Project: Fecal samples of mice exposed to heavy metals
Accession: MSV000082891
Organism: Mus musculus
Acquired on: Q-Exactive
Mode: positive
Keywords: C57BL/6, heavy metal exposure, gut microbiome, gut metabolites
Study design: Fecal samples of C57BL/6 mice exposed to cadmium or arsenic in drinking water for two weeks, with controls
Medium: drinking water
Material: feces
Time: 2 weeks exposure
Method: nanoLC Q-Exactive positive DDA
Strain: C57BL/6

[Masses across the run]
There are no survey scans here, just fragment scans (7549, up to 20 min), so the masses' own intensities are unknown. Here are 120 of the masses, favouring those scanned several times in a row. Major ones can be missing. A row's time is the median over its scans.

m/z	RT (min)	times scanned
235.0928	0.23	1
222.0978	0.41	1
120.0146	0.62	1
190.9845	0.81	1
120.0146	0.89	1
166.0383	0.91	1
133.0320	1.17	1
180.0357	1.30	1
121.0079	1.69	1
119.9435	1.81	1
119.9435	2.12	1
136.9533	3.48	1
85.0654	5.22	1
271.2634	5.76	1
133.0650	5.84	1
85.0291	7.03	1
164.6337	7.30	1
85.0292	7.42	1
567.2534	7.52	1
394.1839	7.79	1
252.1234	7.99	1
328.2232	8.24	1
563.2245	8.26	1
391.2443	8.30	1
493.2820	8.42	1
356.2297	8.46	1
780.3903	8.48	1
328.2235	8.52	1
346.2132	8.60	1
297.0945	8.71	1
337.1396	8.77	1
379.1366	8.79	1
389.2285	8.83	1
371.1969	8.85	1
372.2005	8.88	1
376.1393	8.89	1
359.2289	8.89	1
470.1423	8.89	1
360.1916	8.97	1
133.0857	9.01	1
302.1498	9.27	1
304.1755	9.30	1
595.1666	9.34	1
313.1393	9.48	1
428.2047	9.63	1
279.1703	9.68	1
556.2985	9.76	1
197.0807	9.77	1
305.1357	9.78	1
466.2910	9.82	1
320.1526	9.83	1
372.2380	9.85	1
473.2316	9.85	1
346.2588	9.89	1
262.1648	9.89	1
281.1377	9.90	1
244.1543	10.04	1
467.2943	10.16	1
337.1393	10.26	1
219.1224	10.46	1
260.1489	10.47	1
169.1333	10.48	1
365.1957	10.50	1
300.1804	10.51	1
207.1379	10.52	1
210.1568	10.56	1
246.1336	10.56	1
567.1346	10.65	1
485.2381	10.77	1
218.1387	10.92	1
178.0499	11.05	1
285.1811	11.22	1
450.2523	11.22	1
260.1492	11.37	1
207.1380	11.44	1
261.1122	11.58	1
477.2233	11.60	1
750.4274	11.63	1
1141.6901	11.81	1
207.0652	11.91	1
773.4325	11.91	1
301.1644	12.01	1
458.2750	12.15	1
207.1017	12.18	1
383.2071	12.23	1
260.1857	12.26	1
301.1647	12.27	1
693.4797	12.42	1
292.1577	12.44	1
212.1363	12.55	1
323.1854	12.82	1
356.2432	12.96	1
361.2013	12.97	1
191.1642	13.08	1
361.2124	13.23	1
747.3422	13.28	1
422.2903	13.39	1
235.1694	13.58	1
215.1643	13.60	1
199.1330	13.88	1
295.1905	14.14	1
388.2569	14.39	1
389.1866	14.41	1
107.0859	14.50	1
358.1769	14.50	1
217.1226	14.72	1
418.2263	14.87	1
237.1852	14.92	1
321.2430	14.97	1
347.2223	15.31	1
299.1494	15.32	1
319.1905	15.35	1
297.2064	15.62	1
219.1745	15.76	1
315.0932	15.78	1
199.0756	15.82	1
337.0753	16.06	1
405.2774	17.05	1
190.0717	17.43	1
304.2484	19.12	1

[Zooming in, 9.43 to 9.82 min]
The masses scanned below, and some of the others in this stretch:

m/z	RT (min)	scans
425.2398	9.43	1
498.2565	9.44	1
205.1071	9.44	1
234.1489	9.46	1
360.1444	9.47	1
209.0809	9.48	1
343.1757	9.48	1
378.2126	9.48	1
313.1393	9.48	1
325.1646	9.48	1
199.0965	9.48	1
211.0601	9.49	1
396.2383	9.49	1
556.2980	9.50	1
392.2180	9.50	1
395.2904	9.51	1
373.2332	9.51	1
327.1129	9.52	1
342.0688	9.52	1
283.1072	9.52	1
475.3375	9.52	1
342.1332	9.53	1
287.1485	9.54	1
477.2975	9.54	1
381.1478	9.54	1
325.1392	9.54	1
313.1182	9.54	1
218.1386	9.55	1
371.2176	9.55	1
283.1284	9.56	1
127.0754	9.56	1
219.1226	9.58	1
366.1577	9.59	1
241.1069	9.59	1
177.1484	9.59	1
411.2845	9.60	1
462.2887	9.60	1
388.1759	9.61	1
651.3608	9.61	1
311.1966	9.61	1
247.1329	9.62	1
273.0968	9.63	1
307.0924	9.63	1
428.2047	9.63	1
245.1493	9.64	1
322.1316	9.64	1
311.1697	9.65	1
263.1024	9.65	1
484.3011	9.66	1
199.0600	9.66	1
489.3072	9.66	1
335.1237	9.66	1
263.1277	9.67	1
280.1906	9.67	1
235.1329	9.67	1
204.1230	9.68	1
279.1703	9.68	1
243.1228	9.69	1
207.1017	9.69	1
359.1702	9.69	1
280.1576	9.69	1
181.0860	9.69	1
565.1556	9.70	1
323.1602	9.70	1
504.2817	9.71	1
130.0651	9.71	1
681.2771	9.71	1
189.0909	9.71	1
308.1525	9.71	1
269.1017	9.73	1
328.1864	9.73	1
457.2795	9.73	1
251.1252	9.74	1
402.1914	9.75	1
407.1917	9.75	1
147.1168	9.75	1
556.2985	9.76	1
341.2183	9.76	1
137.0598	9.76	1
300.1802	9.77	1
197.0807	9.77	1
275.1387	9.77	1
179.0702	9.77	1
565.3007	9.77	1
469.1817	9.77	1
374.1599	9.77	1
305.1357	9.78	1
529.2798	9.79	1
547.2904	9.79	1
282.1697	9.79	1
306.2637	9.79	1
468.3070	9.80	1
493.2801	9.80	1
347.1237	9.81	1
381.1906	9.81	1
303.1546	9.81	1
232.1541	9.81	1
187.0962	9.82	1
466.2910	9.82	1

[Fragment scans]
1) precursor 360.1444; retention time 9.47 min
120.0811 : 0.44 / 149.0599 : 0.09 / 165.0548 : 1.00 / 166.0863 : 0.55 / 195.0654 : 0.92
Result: Likely formula C19H21NO6 ([M+H]+, ion C19H22NO6+). (p = 0.83).
Assigned peaks: 120.0811: C8H10N+; 149.0599: C9H9O2+; 165.0548: C9H9O3+; 166.0863: C9H12NO2+; 195.0654: C10H11O4+

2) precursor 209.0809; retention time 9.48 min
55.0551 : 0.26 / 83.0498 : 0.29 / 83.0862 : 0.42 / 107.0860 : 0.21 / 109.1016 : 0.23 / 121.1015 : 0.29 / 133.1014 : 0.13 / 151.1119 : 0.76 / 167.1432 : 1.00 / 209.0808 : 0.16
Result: Composition C11H13O4+; not identified further.

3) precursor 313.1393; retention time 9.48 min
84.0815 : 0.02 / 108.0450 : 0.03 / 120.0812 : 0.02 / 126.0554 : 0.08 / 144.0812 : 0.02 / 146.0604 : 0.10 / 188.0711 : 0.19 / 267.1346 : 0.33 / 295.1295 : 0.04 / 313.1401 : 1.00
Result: Likely formula C14H20N2O6 ([M+H]+, ion C14H21N2O6+). (p = 0.80).
Assigned peaks: 84.0815: C5H10N+; 108.0450: C6H6NO+; 120.0812: C8H10N+; 126.0554: C6H8NO2+; 144.0812: C10H10N+; 146.0604: C9H8NO+; 188.0711: C11H10NO2+; 267.1346: C13H19N2O4+ (loss of CH2O2); 295.1295: C14H19N2O5+ (loss of H2O); 313.1401: C14H21N2O6+ precursor

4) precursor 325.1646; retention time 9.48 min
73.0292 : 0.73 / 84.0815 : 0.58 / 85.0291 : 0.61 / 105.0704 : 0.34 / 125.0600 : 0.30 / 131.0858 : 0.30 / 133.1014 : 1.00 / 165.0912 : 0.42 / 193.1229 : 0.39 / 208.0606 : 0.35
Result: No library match. No formula scored well. Losses from the precursor: C5H8O4 to 193.1229. Small ions: 133.1014 C10H13+, 131.0858 C10H11+, 105.0704 C8H9+, 85.0291 C4H5O2+, 84.0815 C5H10N+, 73.0292 C3H5O2+. Commonly read as 84.0815 (lysine or pipecolate immonium), though other structures fit.

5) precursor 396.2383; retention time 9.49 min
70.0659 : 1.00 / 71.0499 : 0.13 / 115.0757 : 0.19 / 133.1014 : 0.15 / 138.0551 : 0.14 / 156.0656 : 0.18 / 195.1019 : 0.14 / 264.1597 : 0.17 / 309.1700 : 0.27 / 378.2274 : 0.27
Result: Composition C21H34NO6+; not identified further. (p = 0.94).
Assigned peaks: 70.0659: C4H8N+; 71.0499: C4H7O+; 115.0757: C6H11O2+; 133.1014: C10H13+; 138.0551: C7H8NO2+; 156.0656: C7H10NO3+; 195.1019: C11H15O3+; 264.1597: C15H22NO3+; 309.1700: C17H25O5+ (loss of C4H9NO); 378.2274: C21H32NO5+ (loss of H2O)

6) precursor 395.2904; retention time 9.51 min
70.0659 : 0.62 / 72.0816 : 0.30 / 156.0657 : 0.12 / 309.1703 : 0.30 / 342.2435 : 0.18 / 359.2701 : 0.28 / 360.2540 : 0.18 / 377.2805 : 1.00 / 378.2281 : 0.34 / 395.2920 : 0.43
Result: Composition C22H39N2O4+; not identified further. (p = 0.95).
Candidates for C22H38N2O4 [M+H]+, with the chance of each: CN(C)CCOC(=O)CC12CC3CC(C1)CC(CC(=O)OCCN(C)C)(C3)C2: 0.14; COCC(=O)NC1CCC2(C)CCC(C(C)C(=O)N3CCCC3)C(O)C2C1C: 0.06; COCC(=O)NC1CC(C)(C)C2CC(C)(O)CCC12CCC(=O)N1CCCC1: 0.04; something else: 0.76
Assigned peaks: 70.0659: C4H8N+; 72.0816: C4H10N+; 156.0657: C7H10NO3+; 342.2435: C22H32NO2+ (loss of 2 H2O + NH3); 359.2701: C22H35N2O2+ (loss of 2 H2O); 360.2540: C22H34NO3+ (loss of H2O + NH3); 377.2805: C22H37N2O3+ (loss of H2O); 395.2920: C22H39N2O4+ precursor

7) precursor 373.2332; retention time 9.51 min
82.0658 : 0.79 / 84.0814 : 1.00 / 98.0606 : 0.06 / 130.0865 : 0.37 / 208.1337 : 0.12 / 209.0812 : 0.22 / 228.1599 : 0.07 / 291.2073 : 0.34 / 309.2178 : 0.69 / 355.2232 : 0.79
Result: Likely formula C18H32N2O6 ([M+H]+, ion C18H33N2O6+). (p = 0.94). Class: Carboxylic acids and derivatives.
Assigned peaks: 82.0658: C5H8N+; 84.0814: C5H10N+; 98.0606: C5H8NO+; 130.0865: C6H12NO2+; 208.1337: C12H18NO2+; 228.1599: C12H22NO3+; 291.2073: C17H27N2O2+; 309.2178: C17H29N2O3+ (loss of CH2O2 + H2O); 355.2232: C18H31N2O5+ (loss of H2O)

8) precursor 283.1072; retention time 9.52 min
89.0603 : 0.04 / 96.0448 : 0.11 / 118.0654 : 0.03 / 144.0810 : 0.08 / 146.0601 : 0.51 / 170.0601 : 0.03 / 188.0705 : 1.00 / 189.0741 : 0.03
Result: Composition C16H15N2O3+; not identified further. (p = 0.94).
Candidates for C16H15N2O3 [M]+, with the chance of each: O=C(O)C(Cc1c[nH]c2ccccc12)[n+]1cccc(O)c1 (in silico): 0.23; something else: 0.77
Assigned peaks: 96.0448: C5H6NO+; 144.0810: C10H10N+; 146.0601: C9H8NO+; 188.0705: C11H10NO2+ (loss of C5H5NO)

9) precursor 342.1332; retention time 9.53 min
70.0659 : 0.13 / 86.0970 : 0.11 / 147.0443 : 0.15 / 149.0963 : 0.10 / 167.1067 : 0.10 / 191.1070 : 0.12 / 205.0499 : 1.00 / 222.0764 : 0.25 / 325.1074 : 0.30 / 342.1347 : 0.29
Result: Ion formula probably C19H20NO5+. (p = 0.83).
Assigned peaks: 70.0659: C4H8N+; 86.0970: C5H12N+; 147.0443: C9H7O2+; 149.0963: C10H13O+; 167.1067: C10H15O2+; 191.1070: C12H15O2+; 205.0499: C11H9O4+; 222.0764: C11H12NO4+; 325.1074: C19H17O5+ (loss of NH3); 342.1347: C19H20NO5+ precursor

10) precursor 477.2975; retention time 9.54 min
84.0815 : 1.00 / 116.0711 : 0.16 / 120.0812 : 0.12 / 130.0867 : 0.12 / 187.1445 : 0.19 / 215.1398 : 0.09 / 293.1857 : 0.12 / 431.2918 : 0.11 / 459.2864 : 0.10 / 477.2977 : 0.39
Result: Composition C26H41N2O6+; not identified further. (p = 0.99).
Candidates, with the chance of each: CCCCCC(O)C=CC1=C(CC=CCCCC(=O)O)C(C)(O)N(CCCCC(N)C(=O)O)C1=O as [M+H-H2O]+: 0.08; CCCCCC(=O)C=CC1=C(CC=CCCCC(=O)O)C(C)N(CCCCC(N)C(=O)O)C1=O as [M+H]+ (in silico): 0.04; something else: 0.88
Assigned peaks: 84.0815: C5H10N+; 116.0711: C5H10NO2+; 120.0812: C8H10N+; 130.0867: C6H12NO2+; 187.1445: C9H19N2O2+; 215.1398: C10H19N2O3+; 293.1857: C16H25N2O3+; 431.2918: C25H39N2O4+ (loss of CH2O2); 459.2864: C26H39N2O5+ (loss of H2O); 477.2977: C26H41N2O6+ precursor

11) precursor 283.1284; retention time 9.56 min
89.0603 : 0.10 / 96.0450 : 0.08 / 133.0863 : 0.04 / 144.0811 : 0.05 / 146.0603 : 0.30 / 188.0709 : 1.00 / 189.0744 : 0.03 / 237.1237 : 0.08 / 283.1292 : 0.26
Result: Ion formula probably C13H19N2O5+. (p = 0.51).
Assigned peaks: 89.0603: C4H9O2+; 96.0450: C5H6NO+; 133.0863: C6H13O3+; 144.0811: C10H10N+; 146.0603: C9H8NO+; 188.0709: C11H10NO2+; 237.1237: C12H17N2O3+ (loss of CH2O2); 283.1292: C13H19N2O5+ precursor

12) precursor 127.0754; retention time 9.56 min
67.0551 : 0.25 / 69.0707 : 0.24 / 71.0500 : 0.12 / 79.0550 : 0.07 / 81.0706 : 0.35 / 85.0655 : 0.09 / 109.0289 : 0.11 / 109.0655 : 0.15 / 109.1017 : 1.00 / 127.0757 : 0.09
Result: Likely formula C7H10O2 ([M+H]+, ion C7H11O2+).

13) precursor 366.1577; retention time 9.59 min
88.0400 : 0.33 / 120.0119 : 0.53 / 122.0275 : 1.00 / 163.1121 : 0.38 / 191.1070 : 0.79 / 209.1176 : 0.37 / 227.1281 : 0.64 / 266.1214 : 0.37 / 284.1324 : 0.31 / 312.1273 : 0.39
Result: Ion formula probably C15H28NO7S+. (p = 0.59).
Assigned peaks: 88.0400: C3H6NO2+; 120.0119: C3H6NO2S+; 122.0275: C3H8NO2S+; 163.1121: C11H15O+; 191.1070: C12H15O2+; 209.1176: C12H17O3+; 227.1281: C12H19O4+; 266.1214: C14H20NO2S+; 284.1324: C14H22NO3S+; 312.1273: C15H22NO4S+ (loss of 3 H2O)

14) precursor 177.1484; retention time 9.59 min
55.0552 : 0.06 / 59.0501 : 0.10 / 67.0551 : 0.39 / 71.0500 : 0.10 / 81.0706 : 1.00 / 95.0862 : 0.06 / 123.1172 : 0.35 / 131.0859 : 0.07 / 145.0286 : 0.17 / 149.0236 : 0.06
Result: Likely formula C9H20O3 ([M+H]+, ion C9H21O3+). (p = 0.97).
Candidates for C9H20O3 [M+H]+, with the chance of each: nonane-3,5,7-triol, CCC(O)CC(O)CC(O)CC: 0.05; nonane-2,4,6-triol, CCCC(O)CC(O)CC(C)O: 0.04; nonane-1,7,8-triol, CC(O)C(O)CCCCCCO: 0.03; something else: 0.88
Assigned peaks: 55.0552: C4H7+; 59.0501: C3H7O+; 67.0551: C5H7+; 71.0500: C4H7O+; 81.0706: C6H9+; 95.0862: C7H11+; 123.1172: C9H15+ (loss of 3 H2O)

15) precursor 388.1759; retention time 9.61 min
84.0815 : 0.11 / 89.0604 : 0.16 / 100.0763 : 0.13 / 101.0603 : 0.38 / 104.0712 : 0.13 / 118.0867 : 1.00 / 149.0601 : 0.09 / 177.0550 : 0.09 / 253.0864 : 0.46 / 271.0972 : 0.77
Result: Ion formula probably C21H26NO6+. (p = 0.67).
Assigned peaks: 84.0815: C5H10N+; 100.0763: C5H10NO+; 101.0603: C5H9O2+; 104.0712: C4H10NO2+; 118.0867: C5H12NO2+; 149.0601: C9H9O2+; 177.0550: C10H9O3+; 253.0864: C16H13O3+; 271.0972: C16H15O4+

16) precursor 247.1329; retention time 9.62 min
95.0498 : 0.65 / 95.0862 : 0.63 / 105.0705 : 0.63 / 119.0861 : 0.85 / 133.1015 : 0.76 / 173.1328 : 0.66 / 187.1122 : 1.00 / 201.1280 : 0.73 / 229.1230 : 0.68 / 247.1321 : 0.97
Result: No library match. No formula scored well. Losses from the precursor: H2O to 229.1230, CH2O2 to 201.1280, C2H4O2 to 187.1122, C2H2O3 to 173.1328. Small ions: 173.1328 C13H17+, 133.1015 C10H13+, 119.0861 C9H11+, 105.0705 C8H9+, 95.0862 C7H11+, 95.0498 C6H7O+.

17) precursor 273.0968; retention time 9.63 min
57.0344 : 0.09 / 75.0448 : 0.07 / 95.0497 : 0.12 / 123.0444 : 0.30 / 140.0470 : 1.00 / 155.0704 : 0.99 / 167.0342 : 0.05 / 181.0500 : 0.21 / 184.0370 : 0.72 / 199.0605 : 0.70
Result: Likely formula C12H16O7 ([M+H]+, ion C12H17O7+). (p = 0.99). Class: Benzene and substituted derivatives.
Candidates for C12H16O7 [M+H]+, with the chance of each: COc1cc(C(=O)O)cc(OC)c1OCC(O)CO (in silico): 0.13; 2,3-dihydroxypropyl 4-hydroxy-3,5-dimethoxybenzoate, COc1cc(C(=O)OCC(O)CO)cc(OC)c1O: 0.10; COc1cc(C(=O)OC(CO)CO)cc(OC)c1O: 0.10; COc1cc(C(=O)O)cc(OC)c1OC(CO)CO (in silico): 0.03; something else: 0.64
Assigned peaks: 57.0344: C3H5O+; 75.0448: C3H7O2+; 95.0497: C6H7O+; 123.0444: C7H7O2+; 140.0470: C7H8O3+•; 155.0704: C8H11O3+; 167.0342: C8H7O4+; 181.0500: C9H9O4+ (loss of C3H8O3); 184.0370: C8H8O5+•; 199.0605: C9H11O5+ (loss of C3H6O2)

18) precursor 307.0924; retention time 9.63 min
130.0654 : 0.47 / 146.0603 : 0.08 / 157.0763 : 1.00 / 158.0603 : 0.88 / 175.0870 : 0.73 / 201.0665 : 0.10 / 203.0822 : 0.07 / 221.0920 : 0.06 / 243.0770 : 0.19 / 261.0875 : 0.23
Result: Likely formula C14H14N2O6 ([M+H]+, ion C14H15N2O6+). (p = 0.97).
Assigned peaks: 130.0654: C9H8N+; 146.0603: C9H8NO+; 157.0763: C10H9N2+; 158.0603: C10H8NO+; 175.0870: C10H11N2O+; 201.0665: C11H9N2O2+; 203.0822: C11H11N2O2+; 221.0920: C11H13N2O3+ (loss of C3H2O3); 243.0770: C13H11N2O3+ (loss of CH2O2 + H2O); 261.0875: C13H13N2O4+ (loss of CH2O2)

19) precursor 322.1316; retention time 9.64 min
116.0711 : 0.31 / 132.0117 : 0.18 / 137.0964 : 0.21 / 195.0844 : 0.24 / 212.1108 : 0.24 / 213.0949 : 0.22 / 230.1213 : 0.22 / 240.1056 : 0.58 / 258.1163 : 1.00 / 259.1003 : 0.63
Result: Likely formula C13H23NO6S ([M+H]+, ion C13H24NO6S+). (p = 0.97). Class: Carboxylic acids and derivatives.
Assigned peaks: 116.0711: C5H10NO2+; 132.0117: C4H6NO2S+; 137.0964: C9H13O+; 195.0844: C11H15OS+; 212.1108: C11H18NOS+; 213.0949: C11H17O2S+; 230.1213: C11H20NO2S+ (loss of C2H4O4); 240.1056: C12H18NO2S+; 258.1163: C12H20NO3S+ (loss of CH2O2 + H2O); 259.1003: C12H19O4S+ (loss of CH5NO2)

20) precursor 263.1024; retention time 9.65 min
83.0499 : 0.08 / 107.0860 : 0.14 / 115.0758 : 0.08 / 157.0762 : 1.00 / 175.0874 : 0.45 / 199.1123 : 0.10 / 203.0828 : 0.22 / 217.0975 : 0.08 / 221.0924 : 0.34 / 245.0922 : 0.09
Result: Likely formula C13H14N2O4 ([M+H]+, ion C13H15N2O4+). (p = 0.95).
Candidates for C13H14N2O4 [M+H]+, with the chance of each: CC(=O)N1C(C(=O)O)CC2(O)c3ccccc3NC12: 0.22; 2-acetamido-3-(2-oxo-1,3-dihydroindol-3-yl)propanoic acid, CC(=O)NC(CC1C(=O)Nc2ccccc21)C(=O)O: 0.06; 2-[acetyl(hydroxy)amino]-3-(1H-indol-3-yl)propanoic acid, CC(=O)N(O)C(Cc1c[nH]c2ccccc12)C(=O)O: 0.03; something else: 0.69
Assigned peaks: 83.0499: C5H7O+; 107.0860: C8H11+; 115.0758: C6H11O2+; 157.0762: C10H9N2+; 175.0874: C10H11N2O+ (loss of C3H4O3); 203.0828: C11H11N2O2+ (loss of C2H4O2); 217.0975: C12H13N2O2+ (loss of CH2O2); 221.0924: C11H13N2O3+ (loss of C2H2O); 245.0922: C13H13N2O3+ (loss of H2O)

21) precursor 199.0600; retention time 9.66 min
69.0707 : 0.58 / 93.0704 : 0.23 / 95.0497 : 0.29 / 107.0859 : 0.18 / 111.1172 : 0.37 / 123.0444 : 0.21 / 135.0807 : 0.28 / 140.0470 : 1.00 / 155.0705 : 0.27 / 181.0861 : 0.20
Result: Composition C9H11O5+; not identified further. (p = 1.00).
Assigned peaks: 69.0707: C5H9+; 93.0704: C7H9+; 95.0497: C6H7O+; 123.0444: C7H7O2+ (loss of C2H4O3); 140.0470: C7H8O3+•; 155.0705: C8H11O3+ (loss of CO2)

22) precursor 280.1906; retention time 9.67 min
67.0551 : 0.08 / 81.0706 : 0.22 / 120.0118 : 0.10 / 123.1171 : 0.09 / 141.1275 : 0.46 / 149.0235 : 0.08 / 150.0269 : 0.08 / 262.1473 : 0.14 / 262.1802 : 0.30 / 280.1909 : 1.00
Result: Composition C16H26NO3+; not identified further. (p = 0.98).
Assigned peaks: 67.0551: C5H7+; 81.0706: C6H9+; 123.1171: C9H15+; 141.1275: C9H17O+; 149.0235: C8H5O3+; 262.1802: C16H24NO2+ (loss of H2O); 280.1909: C16H26NO3+ precursor

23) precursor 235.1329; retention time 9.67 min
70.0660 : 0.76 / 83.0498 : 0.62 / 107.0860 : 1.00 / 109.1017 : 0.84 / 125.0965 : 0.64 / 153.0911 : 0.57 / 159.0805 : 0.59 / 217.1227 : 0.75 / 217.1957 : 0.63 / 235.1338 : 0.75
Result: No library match. No formula scored well. Losses from the precursor: H2O to 217.1227. Small ions: 125.0965 C8H13O+, 109.1017 C8H13+, 107.0860 C8H11+, 83.0498 C5H7O+, 70.0660 C4H8N+. Commonly read as 70.0660 (proline immonium), though other structures fit.

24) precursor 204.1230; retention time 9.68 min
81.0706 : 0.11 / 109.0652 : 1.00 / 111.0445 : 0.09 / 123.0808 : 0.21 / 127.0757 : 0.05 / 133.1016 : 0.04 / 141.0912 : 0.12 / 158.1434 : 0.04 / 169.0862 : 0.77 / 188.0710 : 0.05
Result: Likely formula C9H14O4 ([M+NH4]+, ion C9H18NO4+). (p = 0.96). Class: Lactones.
Candidates for C9H14O4 [M+NH4]+, with the chance of each: 3-(2,2-dimethyl-5-oxooxolan-3-yl)propanoic acid, CC1(C)OC(=O)CC1CCC(=O)O: 0.06; 3-hydroxy-5,5-dimethyl-3-(2-oxopropyl)oxolan-2-one, CC(=O)CC1(O)CC(C)(C)OC1=O: 0.04; something else: 0.90
Assigned peaks: 81.0706: C6H9+; 109.0652: C7H9O+; 111.0445: C6H7O2+; 123.0808: C8H11O+; 127.0757: C7H11O2+ (loss of C2H7NO2); 141.0912: C8H13O2+ (loss of CH5NO2); 169.0862: C9H13O3+ (loss of H2O + NH3)

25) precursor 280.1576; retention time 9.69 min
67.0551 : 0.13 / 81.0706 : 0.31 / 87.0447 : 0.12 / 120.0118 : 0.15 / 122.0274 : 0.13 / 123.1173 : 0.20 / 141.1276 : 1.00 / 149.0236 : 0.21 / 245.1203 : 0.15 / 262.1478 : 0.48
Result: Tentatively S-(1,4-dihydroxynonan-3-yl)-cysteine, CCCCCC(O)C(CCO)SCC(N)C(=O)O (C12H25NO4S, [M+H]+). (p = 0.55).
Candidates for C12H25NO4S [M+H]+, with the chance of each: S-(1,4-dihydroxynonan-3-yl)-cysteine, CCCCCC(O)C(CCO)SCC(N)C(=O)O: 0.55; something else: 0.45
Assigned peaks: 67.0551: C5H7+; 81.0706: C6H9+; 87.0447: C4H7O2+; 120.0118: C3H6NO2S+; 122.0274: C3H8NO2S+; 123.1173: C9H15+; 141.1276: C9H17O+; 262.1478: C12H24NO3S+ (loss of H2O)

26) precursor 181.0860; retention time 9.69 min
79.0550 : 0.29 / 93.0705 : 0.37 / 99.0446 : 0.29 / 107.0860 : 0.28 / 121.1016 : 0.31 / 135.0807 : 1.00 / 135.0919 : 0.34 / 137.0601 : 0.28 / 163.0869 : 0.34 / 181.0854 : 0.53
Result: Composition C10H13O3+; not identified further. (p = 0.99).
Assigned peaks: 79.0550: C6H7+; 93.0705: C7H9+ (loss of C3H4O3); 99.0446: C5H7O2+ (loss of C5H6O); 107.0860: C8H11+ (loss of C2H2O3); 135.0807: C9H11O+ (loss of CH2O2); 137.0601: C8H9O2+ (loss of C2H4O); 181.0854: C10H13O3+ precursor

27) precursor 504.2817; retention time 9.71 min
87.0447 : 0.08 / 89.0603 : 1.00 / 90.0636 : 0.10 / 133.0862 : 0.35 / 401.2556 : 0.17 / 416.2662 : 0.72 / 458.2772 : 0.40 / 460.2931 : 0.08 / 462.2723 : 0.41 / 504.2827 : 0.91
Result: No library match. Ranked ion formulas (unconfirmed): C24H42NO10+ 0.83. The first would be C24H41NO10 as [M+H]+. Under C24H42NO10+: fragments: 462.2723 C22H40NO9+, 460.2931 C23H42NO8+, 458.2772 C23H40NO8+, 416.2662 C21H38NO7+, 401.2556 C21H37O7+, 133.0862 C6H13O3+, 89.0603 C4H9O2+, 87.0447 C4H7O2+. Losses from the precursor: C2H2O to 462.2723, CH2O2 to 458.2772.

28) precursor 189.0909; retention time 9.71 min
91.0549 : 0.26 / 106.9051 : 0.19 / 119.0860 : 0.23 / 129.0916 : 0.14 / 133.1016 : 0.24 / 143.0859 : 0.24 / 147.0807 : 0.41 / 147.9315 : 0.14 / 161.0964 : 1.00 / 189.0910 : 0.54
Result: Composition C12H13O2+; not identified further. (p = 1.00).
Assigned peaks: 91.0549: C7H7+ (loss of C5H6O2); 119.0860: C9H11+ (loss of C3H2O2); 133.1016: C10H13+ (loss of C2O2); 143.0859: C11H11+ (loss of CH2O2); 147.0807: C10H11O+ (loss of C2H2O); 161.0964: C11H13O+ (loss of CO); 189.0910: C12H13O2+ precursor

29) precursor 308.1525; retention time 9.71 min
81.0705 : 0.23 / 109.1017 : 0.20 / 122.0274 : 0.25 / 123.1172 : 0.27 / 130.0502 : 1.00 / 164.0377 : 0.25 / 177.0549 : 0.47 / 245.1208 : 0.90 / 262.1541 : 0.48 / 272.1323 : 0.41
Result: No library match. No formula scored well. Losses from the precursor: 2 H2O to 272.1323. Small ions: 130.0502 C5H8NO3+, 123.1172 C9H15+, 109.1017 C8H13+, 81.0705 C6H9+.

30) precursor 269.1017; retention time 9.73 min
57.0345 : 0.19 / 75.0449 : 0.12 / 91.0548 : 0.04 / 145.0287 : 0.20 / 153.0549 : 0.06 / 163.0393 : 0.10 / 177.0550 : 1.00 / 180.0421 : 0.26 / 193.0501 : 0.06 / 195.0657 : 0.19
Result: Likely formula C13H16O6 ([M+H]+, ion C13H17O6+). (p = 0.95). Class: Cinnamic acids and derivatives.
Candidates for C13H16O6 [M+H]+, with the chance of each: COc1cc(C=CC(=O)O)ccc1OCC(O)CO: 0.14; something else: 0.86
Assigned peaks: 57.0345: C3H5O+; 75.0449: C3H7O2+; 145.0287: C9H5O2+; 153.0549: C8H9O3+; 163.0393: C9H7O3+; 177.0550: C10H9O3+ (loss of C3H8O3); 180.0421: C9H8O4+•; 193.0501: C10H9O4+ (loss of C3H8O2); 195.0657: C10H11O4+ (loss of C3H6O2)

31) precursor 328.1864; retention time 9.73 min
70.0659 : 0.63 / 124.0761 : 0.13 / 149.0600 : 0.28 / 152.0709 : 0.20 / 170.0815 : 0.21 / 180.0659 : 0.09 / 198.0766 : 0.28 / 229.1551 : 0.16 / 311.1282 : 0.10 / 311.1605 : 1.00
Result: Composition C15H26N3O5+; not identified further. (p = 0.92).
Assigned peaks: 70.0659: C4H8N+; 124.0761: C7H10NO+; 149.0600: C9H9O2+; 152.0709: C8H10NO2+; 170.0815: C8H12NO3+; 180.0659: C9H10NO3+; 198.0766: C9H12NO4+; 229.1551: C11H21N2O3+ (loss of C4H5NO2); 311.1605: C15H23N2O5+ (loss of NH3)

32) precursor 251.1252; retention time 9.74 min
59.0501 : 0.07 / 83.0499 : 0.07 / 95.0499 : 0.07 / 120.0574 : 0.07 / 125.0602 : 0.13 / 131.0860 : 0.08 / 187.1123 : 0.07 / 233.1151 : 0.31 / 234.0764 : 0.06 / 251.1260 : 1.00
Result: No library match. Ranked ion formulas (unconfirmed): C9H19N2O6+ 0.10. Losses from the precursor: H2O to 233.1151. Small ions: 125.0602 C7H9O2+, 95.0499 C6H7O+, 83.0499 C5H7O+, 59.0501 C3H7O+.

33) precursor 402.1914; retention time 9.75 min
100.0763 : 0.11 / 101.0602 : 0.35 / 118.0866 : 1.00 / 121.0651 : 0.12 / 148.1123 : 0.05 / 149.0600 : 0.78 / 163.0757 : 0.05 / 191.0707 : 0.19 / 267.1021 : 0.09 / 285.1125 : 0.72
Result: Ion formula probably C22H28NO6+. (p = 0.70).
Assigned peaks: 100.0763: C5H10NO+; 101.0602: C5H9O2+; 118.0866: C5H12NO2+; 121.0651: C8H9O+; 148.1123: C10H14N+; 149.0600: C9H9O2+; 163.0757: C10H11O2+; 191.0707: C11H11O3+; 267.1021: C17H15O3+; 285.1125: C17H17O4+

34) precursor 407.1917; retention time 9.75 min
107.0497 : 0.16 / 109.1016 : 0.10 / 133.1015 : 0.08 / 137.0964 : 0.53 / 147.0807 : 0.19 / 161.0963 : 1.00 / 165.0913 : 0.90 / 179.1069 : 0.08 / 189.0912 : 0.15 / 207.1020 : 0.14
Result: Tentatively CC(=CC=CCC(C)C(O)CC(=O)O)C(=O)OCC(O)C(O)C(O)C(O)CO or a related isomer (C18H30O10, [M+H]+). (p = 0.51).
Candidates for C18H30O10 [M+H]+, with the chance of each: CC(=CC=CCC(C)C(O)CC(=O)O)C(=O)OCC(O)C(O)C(O)C(O)CO: 0.47; something else: 0.53
Assigned peaks: 107.0497: C7H7O+; 109.1016: C8H13+; 133.1015: C10H13+; 137.0964: C9H13O+; 147.0807: C10H11O+; 161.0963: C11H13O+; 165.0913: C10H13O2+; 179.1069: C11H15O2+; 189.0912: C12H13O2+; 207.1020: C12H15O3+

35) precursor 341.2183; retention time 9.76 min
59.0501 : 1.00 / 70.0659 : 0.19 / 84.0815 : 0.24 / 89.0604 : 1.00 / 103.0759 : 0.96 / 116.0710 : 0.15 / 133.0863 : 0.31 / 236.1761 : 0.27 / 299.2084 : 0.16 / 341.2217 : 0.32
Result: Likely formula C16H28N4O4 ([M+H]+, ion C16H29N4O4+). (p = 0.83). Class: Carboxylic acids and derivatives. This scan alone may not settle the call.
Assigned peaks: 59.0501: C3H7O+; 70.0659: C4H8N+; 84.0815: C5H10N+; 103.0759: C5H11O2+; 116.0710: C5H10NO2+; 236.1761: C13H22N3O+; 299.2084: C14H27N4O3+ (loss of C2H2O); 341.2217: C16H29N4O4+ precursor

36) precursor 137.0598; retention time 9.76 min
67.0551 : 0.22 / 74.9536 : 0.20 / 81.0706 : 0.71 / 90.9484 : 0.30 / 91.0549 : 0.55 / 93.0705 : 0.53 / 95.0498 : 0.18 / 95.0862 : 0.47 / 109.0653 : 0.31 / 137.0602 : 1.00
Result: Likely formula C8H8O2 ([M+H]+, ion C8H9O2+). (p = 0.81).
Assigned peaks: 67.0551: C5H7+ (loss of C3H2O2); 81.0706: C6H9+ (loss of C2O2); 91.0549: C7H7+ (loss of CH2O2); 93.0705: C7H9+ (loss of CO2); 95.0498: C6H7O+ (loss of C2H2O); 109.0653: C7H9O+ (loss of CO); 137.0602: C8H9O2+ precursor

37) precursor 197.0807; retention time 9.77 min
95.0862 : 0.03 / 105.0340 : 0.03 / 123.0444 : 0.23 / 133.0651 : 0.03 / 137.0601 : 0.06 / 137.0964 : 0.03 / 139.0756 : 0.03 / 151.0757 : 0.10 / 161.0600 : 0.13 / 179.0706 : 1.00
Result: Likely formula C10H12O4 ([M+H]+, ion C10H13O4+). (p = 0.97).
Assigned peaks: 123.0444: C7H7O2+ (loss of C3H6O2); 137.0601: C8H9O2+ (loss of C2H4O2); 151.0757: C9H11O2+ (loss of CH2O2); 161.0600: C10H9O2+ (loss of 2 H2O); 179.0706: C10H11O3+ (loss of H2O)

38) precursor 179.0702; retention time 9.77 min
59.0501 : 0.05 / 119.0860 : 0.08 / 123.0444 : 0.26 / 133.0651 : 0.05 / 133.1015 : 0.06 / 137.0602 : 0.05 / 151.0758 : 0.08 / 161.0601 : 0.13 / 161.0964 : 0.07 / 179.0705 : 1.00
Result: Comes out with scan 37, and together they fit one molecule, C10H12O4, as [M+H]+ there and [M+H-H2O]+ here. The ion is then C10H11O3+.
Assigned peaks: 59.0501: C3H7O+; 123.0444: C7H7O2+ (loss of C3H4O); 133.0651: C9H9O+ (loss of CH2O2); 137.0602: C8H9O2+ (loss of C2H2O); 151.0758: C9H11O2+ (loss of CO); 161.0601: C10H9O2+ (loss of H2O); 179.0705: C10H11O3+ precursor

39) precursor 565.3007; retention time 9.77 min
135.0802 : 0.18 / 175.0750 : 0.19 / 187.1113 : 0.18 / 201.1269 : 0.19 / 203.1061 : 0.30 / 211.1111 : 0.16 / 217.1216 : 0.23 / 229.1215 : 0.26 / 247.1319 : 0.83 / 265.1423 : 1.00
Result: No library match. No formula scored well.

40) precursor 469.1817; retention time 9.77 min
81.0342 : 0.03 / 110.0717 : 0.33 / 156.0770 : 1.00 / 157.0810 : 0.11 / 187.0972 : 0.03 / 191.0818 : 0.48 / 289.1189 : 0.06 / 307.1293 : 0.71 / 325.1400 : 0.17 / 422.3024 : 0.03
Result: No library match. No formula scored well. Losses from the precursor: C6H10O5 to 307.1293. Small ions: 156.0770 C6H10N3O2+, 110.0717 C5H8N3+. Commonly read as 110.0717 (histidine immonium), though other structures fit.

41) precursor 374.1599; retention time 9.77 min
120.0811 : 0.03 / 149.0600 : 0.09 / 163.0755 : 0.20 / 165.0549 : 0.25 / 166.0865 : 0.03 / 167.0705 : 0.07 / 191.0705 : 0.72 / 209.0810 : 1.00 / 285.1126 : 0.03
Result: Ion formula probably C20H24NO6+. (p = 0.90).
Assigned peaks: 149.0600: C9H9O2+; 163.0755: C10H11O2+; 165.0549: C9H9O3+; 167.0705: C9H11O3+; 191.0705: C11H11O3+; 209.0810: C11H13O4+

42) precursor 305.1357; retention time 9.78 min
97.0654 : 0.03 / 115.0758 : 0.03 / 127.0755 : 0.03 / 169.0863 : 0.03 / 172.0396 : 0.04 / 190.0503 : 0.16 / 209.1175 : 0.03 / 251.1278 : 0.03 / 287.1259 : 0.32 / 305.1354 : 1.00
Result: Ion formula probably C15H22NaO5+. This ion alone may not settle the call. (p = 0.60).
Assigned peaks: 97.0654: C6H9O+; 115.0758: C6H11O2+; 127.0755: C7H11O2+; 169.0863: C9H13O3+; 209.1175: C12H17O3+ (loss of C3H5NaO2); 251.1278: C14H19O4+ (loss of CH3NaO); 287.1259: C15H20NaO4+ (loss of H2O); 305.1354: C15H22NaO5+ precursor

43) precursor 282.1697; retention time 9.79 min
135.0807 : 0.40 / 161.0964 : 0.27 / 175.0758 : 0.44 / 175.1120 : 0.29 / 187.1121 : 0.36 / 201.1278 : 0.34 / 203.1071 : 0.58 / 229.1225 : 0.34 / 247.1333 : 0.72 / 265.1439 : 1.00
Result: Likely formula C15H20O4 ([M+NH4]+, ion C15H24NO4+). (p = 0.97). Class: Prenol lipids.
Assigned peaks: 135.0807: C9H11O+; 161.0964: C11H13O+; 175.1120: C12H15O+; 187.1121: C13H15O+; 201.1278: C14H17O+; 203.1071: C13H15O2+; 229.1225: C15H17O2+ (loss of 2 H2O + NH3); 247.1333: C15H19O3+ (loss of H2O + NH3); 265.1439: C15H21O4+ (loss of NH3)

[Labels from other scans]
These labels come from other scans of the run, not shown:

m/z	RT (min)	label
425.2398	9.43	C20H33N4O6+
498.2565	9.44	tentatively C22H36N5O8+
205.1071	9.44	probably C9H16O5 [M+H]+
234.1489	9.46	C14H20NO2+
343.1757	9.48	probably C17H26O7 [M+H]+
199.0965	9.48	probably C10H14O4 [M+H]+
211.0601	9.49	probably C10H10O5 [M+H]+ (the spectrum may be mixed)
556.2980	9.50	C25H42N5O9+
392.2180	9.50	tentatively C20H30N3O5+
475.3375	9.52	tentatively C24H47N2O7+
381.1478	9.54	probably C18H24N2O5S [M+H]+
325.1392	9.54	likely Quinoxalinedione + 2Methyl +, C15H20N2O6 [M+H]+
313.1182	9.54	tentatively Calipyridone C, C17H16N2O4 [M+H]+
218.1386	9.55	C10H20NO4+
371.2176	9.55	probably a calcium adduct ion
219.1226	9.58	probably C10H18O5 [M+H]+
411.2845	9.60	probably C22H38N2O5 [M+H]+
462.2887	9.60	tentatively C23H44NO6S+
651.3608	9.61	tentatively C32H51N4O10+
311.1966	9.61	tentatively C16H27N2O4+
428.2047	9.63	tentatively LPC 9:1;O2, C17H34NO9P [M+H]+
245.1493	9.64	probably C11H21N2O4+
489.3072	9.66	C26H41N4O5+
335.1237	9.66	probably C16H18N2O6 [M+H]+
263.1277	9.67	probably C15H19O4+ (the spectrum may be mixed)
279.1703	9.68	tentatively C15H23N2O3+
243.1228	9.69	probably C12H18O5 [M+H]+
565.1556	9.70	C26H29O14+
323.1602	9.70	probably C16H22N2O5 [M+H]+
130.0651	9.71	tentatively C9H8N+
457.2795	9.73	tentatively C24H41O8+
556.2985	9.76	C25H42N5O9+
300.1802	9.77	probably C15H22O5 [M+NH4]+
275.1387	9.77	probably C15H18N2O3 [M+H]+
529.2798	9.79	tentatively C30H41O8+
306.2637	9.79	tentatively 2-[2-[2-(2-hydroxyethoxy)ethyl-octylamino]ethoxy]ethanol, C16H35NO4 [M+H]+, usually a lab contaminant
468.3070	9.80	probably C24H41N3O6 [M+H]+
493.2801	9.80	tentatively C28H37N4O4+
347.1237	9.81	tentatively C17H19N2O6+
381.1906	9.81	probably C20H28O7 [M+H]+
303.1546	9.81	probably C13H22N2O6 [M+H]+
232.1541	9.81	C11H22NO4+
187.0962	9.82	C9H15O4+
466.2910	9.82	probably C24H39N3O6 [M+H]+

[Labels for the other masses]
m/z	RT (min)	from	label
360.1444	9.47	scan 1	probably C19H21NO6 [M+H]+
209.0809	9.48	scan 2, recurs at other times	probably C11H13O4+ (perhaps background, or a peak's tail)
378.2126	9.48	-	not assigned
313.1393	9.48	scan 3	probably C14H20N2O6 [M+H]+
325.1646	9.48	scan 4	not assigned
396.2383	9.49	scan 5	C21H34NO6+
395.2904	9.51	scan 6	C22H39N2O4+
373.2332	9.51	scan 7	probably C18H32N2O6 [M+H]+
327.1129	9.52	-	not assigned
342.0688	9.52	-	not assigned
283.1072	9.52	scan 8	C16H15N2O3+
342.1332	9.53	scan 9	tentatively C19H20NO5+
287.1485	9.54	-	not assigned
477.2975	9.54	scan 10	C26H41N2O6+
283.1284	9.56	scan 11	tentatively C13H19N2O5+
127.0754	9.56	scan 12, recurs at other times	probably C7H10O2 [M+H]+ (perhaps background, or a peak's tail)
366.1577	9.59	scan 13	tentatively C15H28NO7S+
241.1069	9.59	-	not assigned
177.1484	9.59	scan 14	probably C9H20O3 [M+H]+
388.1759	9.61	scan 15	tentatively C21H26NO6+
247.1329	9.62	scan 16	not assigned
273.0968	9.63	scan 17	probably C12H16O7 [M+H]+
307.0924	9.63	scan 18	probably C14H14N2O6 [M+H]+
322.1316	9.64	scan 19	probably C13H23NO6S [M+H]+
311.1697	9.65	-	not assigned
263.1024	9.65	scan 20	probably C13H14N2O4 [M+H]+
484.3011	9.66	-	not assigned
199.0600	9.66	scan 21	C9H11O5+
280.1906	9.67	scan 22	C16H26NO3+
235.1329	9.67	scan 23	not assigned
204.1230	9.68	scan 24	probably C9H14O4 [M+NH4]+
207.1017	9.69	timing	probably [M+H-2H2O]+ of the molecule that gives 243.1228 (C12H18O5)
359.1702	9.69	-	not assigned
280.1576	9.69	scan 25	tentatively S-(1,4-dihydroxynonan-3-yl)-cysteine, C12H25NO4S [M+H]+
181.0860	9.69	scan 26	C10H13O3+
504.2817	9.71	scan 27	not assigned
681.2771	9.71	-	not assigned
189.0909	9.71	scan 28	C12H13O2+
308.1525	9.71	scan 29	not assigned
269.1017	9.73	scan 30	probably C13H16O6 [M+H]+
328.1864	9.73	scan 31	C15H26N3O5+
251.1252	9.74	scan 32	not assigned
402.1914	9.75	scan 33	tentatively C22H28NO6+
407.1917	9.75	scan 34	tentatively CC(=CC=CCC(C)C(O)CC(=O)O)C(=O)OCC(O)C(O)C(O)C(O)CO or an isomer, C18H30O10 [M+H]+
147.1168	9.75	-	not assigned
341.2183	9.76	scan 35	probably C16H28N4O4 [M+H]+
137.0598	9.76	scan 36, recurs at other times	probably C8H8O2 [M+H]+ (perhaps background, or a peak's tail)
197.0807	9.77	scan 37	probably C10H12O4 [M+H]+
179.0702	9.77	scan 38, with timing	probably [M+H-H2O]+ of the molecule that gives 197.0807 (C10H12O4)
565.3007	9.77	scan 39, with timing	probably [2M+H]+ of the molecule that gives 300.1802 (C15H22O5)
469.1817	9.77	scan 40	not assigned
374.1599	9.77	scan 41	tentatively C20H24NO6+
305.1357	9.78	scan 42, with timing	probably [M+Na]+ of the molecule that gives 300.1802 (C15H22O5)
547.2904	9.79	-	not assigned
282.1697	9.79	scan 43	probably C15H20O4 [M+NH4]+

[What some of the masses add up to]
- At 9.69 min, 2 masses probably come from one molecule, C12H18O5: 243.1228 [M+H]+ and 207.1017 [M+H-2H2O]+.
- At 9.77 min, 3 masses probably come from one molecule, C15H22O5: 300.1802 [M+NH4]+, 305.1357 [M+Na]+ and 565.3007 [2M+H]+.
- At 9.77 min, 2 masses probably come from one molecule, C10H12O4: 197.0807 [M+H]+ and 179.0702 [M+H-H2O]+.